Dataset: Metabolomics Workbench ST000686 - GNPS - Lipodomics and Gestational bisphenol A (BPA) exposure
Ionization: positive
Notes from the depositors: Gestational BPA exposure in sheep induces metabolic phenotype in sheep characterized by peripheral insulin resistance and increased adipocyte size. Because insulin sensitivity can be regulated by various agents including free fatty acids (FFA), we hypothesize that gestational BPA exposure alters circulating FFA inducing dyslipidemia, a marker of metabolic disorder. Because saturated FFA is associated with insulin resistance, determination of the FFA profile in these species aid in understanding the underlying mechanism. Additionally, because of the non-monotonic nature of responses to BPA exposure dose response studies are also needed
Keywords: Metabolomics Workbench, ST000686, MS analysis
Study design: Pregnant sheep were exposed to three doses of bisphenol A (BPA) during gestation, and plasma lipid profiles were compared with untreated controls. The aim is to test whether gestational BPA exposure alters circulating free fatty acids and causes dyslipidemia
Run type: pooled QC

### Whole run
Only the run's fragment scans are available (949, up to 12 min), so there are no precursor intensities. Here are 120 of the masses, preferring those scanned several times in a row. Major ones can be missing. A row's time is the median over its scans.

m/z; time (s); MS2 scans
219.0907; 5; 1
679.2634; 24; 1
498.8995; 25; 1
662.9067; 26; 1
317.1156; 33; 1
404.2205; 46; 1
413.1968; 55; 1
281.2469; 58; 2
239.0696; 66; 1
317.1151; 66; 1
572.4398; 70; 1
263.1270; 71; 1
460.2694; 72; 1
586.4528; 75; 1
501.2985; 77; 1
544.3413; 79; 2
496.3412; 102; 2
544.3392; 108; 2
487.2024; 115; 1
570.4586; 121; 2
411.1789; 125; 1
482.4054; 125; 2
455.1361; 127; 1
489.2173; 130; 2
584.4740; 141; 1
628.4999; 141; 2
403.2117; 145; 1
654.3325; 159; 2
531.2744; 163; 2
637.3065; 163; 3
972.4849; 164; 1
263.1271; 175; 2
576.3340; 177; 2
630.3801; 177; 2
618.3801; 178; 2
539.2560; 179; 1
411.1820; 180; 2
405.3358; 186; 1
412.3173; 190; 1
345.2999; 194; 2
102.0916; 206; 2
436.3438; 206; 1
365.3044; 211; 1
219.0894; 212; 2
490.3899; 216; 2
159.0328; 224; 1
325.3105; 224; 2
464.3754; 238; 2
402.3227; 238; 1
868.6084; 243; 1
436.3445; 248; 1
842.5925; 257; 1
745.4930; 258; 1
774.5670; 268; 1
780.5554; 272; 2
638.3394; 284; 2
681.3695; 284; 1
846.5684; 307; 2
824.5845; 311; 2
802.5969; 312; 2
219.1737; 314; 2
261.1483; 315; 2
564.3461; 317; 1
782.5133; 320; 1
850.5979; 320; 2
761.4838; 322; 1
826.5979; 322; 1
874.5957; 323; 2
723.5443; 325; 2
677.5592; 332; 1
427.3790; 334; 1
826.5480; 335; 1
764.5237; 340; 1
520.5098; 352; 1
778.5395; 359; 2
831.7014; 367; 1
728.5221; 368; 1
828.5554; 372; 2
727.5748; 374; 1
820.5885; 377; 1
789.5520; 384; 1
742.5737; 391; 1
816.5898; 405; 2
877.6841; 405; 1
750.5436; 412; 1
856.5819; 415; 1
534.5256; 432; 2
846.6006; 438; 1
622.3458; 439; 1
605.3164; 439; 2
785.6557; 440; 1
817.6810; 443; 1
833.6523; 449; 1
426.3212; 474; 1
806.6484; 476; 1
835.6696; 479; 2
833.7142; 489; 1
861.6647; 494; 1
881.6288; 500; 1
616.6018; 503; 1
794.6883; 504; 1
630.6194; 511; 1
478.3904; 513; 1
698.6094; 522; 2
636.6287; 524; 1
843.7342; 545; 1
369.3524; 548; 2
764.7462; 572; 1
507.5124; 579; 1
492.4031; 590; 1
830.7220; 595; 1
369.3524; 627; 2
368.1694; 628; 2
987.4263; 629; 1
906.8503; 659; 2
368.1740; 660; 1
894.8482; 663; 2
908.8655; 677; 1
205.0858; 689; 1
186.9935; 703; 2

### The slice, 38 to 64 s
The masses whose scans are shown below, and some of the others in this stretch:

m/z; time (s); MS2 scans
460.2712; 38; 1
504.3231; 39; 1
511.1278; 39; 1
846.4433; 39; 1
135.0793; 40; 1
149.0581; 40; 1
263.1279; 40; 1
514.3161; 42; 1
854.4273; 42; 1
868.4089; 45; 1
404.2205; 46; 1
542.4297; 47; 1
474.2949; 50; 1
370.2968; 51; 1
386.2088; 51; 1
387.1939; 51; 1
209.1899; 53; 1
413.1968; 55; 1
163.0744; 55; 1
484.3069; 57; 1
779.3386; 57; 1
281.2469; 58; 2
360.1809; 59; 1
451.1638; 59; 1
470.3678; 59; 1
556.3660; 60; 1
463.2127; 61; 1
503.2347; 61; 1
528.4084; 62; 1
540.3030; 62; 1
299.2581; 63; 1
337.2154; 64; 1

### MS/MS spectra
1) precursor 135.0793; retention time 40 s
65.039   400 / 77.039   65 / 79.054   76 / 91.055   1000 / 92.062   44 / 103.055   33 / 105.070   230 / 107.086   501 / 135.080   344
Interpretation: Fragment formulas: 107.086 C8H11+, 105.070 C8H9+, 91.055 C7H7+, 79.054 C6H7+, 77.039 C6H5+, 65.039 C5H5+. Composition C9H11O+; not identified further. Confidence 1.00. Likely class: Benzene and substituted derivatives.

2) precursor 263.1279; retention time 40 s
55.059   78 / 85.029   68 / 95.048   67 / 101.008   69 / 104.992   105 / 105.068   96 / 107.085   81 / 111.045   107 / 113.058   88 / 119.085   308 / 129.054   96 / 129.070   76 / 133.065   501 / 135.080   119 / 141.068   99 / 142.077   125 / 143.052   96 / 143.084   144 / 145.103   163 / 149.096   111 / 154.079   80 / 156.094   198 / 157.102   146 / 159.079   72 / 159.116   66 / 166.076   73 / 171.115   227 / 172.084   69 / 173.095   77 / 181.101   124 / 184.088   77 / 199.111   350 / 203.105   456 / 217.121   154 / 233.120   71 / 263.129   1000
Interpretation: Fragment formulas: 203.105 C13H15O2+, 199.111 C14H15O+, 133.065 C9H9O+. Composition C15H19O4+; not identified further. Confidence 0.97.

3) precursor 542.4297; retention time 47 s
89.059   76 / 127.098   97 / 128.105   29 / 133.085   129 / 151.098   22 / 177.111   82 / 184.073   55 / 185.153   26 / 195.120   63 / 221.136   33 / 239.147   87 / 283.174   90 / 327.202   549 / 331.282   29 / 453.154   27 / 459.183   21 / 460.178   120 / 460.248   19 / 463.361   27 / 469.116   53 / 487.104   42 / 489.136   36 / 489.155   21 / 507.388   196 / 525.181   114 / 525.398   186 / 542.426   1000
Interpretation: Losses from the precursor: H2O + NH3 to 507.388. Small ions: 89.059 C4H9O2+. No confident formula. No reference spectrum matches.

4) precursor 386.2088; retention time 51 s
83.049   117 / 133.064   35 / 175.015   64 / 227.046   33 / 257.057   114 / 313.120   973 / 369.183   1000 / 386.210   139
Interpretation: Losses from the precursor: NH3 to 369.183. Peaks explained: 369.183 C19H30O5P+, 313.120 C15H22O5P+, 257.057 C11H14O5P+, 175.015 C6H8O4P+, 83.049 C5H7O+. Ion formula probably C19H33NO5P+. Confidence 0.57.

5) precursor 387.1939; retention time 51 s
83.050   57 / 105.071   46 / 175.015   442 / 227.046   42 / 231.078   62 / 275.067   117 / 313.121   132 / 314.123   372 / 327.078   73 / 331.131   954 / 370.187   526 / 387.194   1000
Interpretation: Losses from the precursor: C4H8 to 331.131. Ion formula probably C21H27N2O5+. This scan alone may not settle the call. Confidence 0.64.

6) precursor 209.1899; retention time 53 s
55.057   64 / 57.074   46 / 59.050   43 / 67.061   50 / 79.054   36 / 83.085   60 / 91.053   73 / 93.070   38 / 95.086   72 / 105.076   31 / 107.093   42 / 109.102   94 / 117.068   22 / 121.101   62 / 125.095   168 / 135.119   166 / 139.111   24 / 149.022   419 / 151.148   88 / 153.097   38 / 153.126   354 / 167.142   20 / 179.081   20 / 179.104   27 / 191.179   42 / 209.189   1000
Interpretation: Losses from the precursor: H2O to 191.179, C4H8 to 153.126. Assigned product ions: 153.126 C10H17O+, 151.148 C11H19+, 125.095 C8H13O+, 109.102 C8H13+, 95.086 C7H11+, 91.053 C7H7+. C14H25O+; most likely C14H24O as [M+H]+. No structure assigned. Confidence 0.82.

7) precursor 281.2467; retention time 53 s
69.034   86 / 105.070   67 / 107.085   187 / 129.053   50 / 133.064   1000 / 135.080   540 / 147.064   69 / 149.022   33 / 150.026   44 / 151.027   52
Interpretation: Small ions: 107.085 C8H11+. Ranked ion formulas (unconfirmed): C18H33O2+, score 0.85. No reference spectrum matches.

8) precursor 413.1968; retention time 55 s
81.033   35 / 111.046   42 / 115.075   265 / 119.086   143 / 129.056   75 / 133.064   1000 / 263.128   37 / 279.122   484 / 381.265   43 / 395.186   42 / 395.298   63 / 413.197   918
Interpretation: Peaks explained: 279.122 C15H19O5+, 133.064 C9H9O+. C24H29O6+; most likely C24H28O6 as [M+H]+. No structure assigned. Confidence 0.86.

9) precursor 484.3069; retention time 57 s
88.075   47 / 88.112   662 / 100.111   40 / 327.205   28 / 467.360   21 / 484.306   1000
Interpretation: Small ions: 100.111 C6H14N+, 88.112 C5H14N+, 88.075 C4H10NO+. Ranked ion formulas (unconfirmed): C29H42NO5+, score 0.54; C26H46NO5S+, score 0.11. If right, neutral C29H41NO5, [M+H]+. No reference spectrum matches.

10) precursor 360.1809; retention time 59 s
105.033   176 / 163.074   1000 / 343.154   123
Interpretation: Losses from the precursor: NH3 to 343.154. Fragment formulas: 343.154 C20H23O5+, 163.074 C10H11O2+, 105.033 C7H5O+. [M+NH4]+ of C20H22O5; a weak lead is Di(propylene glycol) dibenzoate, CC(COCC(C)OC(=O)c1ccccc1)OC(=O)c1ccccc1 or something close to it. Confidence 0.64.
Candidates for C20H22O5 [M+NH4]+, with the chance of each: Di(propylene glycol) dibenzoate, CC(COCC(C)OC(=O)c1ccccc1)OC(=O)c1ccccc1 29%; 2-(2-benzoyloxypropoxy)propyl benzoate, CC(COC(=O)c1ccccc1)OCC(C)OC(=O)c1ccccc1 10%; 2-(1-benzoyloxypropan-2-yloxy)propyl benzoate, CC(COC(=O)c1ccccc1)OC(C)COC(=O)c1ccccc1 8%; 3-(3-benzoyloxypropoxy)propyl benzoate, O=C(OCCCOCCCOC(=O)c1ccccc1)c1ccccc1 7%; none of these 46%

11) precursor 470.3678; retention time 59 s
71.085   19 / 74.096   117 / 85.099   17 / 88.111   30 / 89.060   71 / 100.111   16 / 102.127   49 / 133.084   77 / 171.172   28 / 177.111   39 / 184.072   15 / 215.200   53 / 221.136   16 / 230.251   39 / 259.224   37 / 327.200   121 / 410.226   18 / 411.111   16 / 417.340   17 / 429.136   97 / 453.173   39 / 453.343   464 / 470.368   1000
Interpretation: Losses from the precursor: NH3 to 453.343. Peaks explained: 453.343 C23H49O8+, 327.200 C14H31O8+, 89.060 C4H9O2+. Ion formula probably C23H52NO8+. Confidence 0.77.

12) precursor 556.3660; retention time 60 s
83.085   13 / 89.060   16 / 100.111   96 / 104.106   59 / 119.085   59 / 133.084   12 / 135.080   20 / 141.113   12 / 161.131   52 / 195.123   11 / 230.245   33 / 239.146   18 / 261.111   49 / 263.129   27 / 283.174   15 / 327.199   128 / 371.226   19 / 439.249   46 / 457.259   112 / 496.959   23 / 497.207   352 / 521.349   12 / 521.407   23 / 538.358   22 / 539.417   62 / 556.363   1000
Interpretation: Small ions: 104.106 C5H14NO+, 100.111 C6H14N+. Commonly read as 104.106 (choline), though other structures fit. No confident formula. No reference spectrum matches.

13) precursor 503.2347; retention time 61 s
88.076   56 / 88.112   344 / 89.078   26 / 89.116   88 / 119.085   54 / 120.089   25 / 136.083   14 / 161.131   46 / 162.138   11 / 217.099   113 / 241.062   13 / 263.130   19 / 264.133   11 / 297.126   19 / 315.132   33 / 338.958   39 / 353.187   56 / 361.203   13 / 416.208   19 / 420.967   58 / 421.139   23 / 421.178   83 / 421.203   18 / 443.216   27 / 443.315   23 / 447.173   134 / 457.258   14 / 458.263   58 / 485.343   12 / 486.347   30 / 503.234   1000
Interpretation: Losses from the precursor: C4H8 to 447.173. Small ions: 88.112 C5H14N+, 88.076 C4H10NO+. No confident formula. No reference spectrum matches.

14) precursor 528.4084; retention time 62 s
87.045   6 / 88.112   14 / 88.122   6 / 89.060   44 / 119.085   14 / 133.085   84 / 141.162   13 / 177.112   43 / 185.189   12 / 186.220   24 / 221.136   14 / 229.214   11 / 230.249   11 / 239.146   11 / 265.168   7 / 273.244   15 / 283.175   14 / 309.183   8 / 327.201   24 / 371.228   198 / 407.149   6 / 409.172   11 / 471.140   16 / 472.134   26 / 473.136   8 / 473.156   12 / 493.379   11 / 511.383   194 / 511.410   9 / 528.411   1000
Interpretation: Losses from the precursor: NH3 to 511.383. Assigned ions: 511.383 C26H55O9+, 371.228 C16H35O9+. [M+NH4]+ of C26H54O9; a weak lead is CCCCCCCCCCOCCOCCOCCOCCOCCOCCOCCOCCO or something close to it. Confidence 0.55. Likely class: Organooxygen compounds.

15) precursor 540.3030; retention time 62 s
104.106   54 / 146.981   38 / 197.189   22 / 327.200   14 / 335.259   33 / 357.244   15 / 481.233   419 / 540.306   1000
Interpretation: Assigned ions: 481.233 C23H39NaO7P+, 197.189 C13H25O+, 146.981 C2H5NaO4P+, 104.106 C5H14NO+. C26H48NNaO7P+; most likely C26H48NO7P as [M+Na]+. No structure assigned. Confidence 0.79. Likely class: Glycerophospholipids.

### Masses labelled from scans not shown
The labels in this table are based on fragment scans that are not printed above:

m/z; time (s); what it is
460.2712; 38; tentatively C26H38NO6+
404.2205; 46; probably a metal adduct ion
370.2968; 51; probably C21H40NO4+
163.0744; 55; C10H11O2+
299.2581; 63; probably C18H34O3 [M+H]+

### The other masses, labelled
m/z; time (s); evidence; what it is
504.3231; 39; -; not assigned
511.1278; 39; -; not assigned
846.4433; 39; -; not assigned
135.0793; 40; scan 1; C9H11O+
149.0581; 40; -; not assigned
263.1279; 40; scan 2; C15H19O4+
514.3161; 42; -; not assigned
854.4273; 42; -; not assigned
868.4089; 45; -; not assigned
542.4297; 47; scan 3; not assigned
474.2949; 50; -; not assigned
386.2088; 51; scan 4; tentatively C19H33NO5P+
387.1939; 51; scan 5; tentatively C21H27N2O5+
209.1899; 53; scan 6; probably C14H24O [M+H]+
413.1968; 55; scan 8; probably C24H28O6 [M+H]+
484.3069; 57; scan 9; not assigned
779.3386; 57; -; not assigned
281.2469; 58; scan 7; not assigned
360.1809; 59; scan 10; tentatively Di(propylene glycol) dibenzoate or an isomer, C20H22O5 [M+NH4]+, usually a lab contaminant
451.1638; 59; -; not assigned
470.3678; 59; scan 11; tentatively C23H52NO8+
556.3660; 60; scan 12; not assigned
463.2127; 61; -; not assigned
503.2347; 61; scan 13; not assigned
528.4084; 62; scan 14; tentatively CCCCCCCCCCOCCOCCOCCOCCOCCOCCOCCOCCO or an isomer, C26H54O9 [M+NH4]+, usually a lab contaminant
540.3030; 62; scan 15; probably C26H48NO7P [M+Na]+
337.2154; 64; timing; probably [M+K]+ of the molecule that gives 299.2581 (C18H34O3)

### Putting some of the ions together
- At 63 s, 2 masses probably come from one molecule, C18H34O3: 299.2581 [M+H]+ and 337.2154 [M+K]+.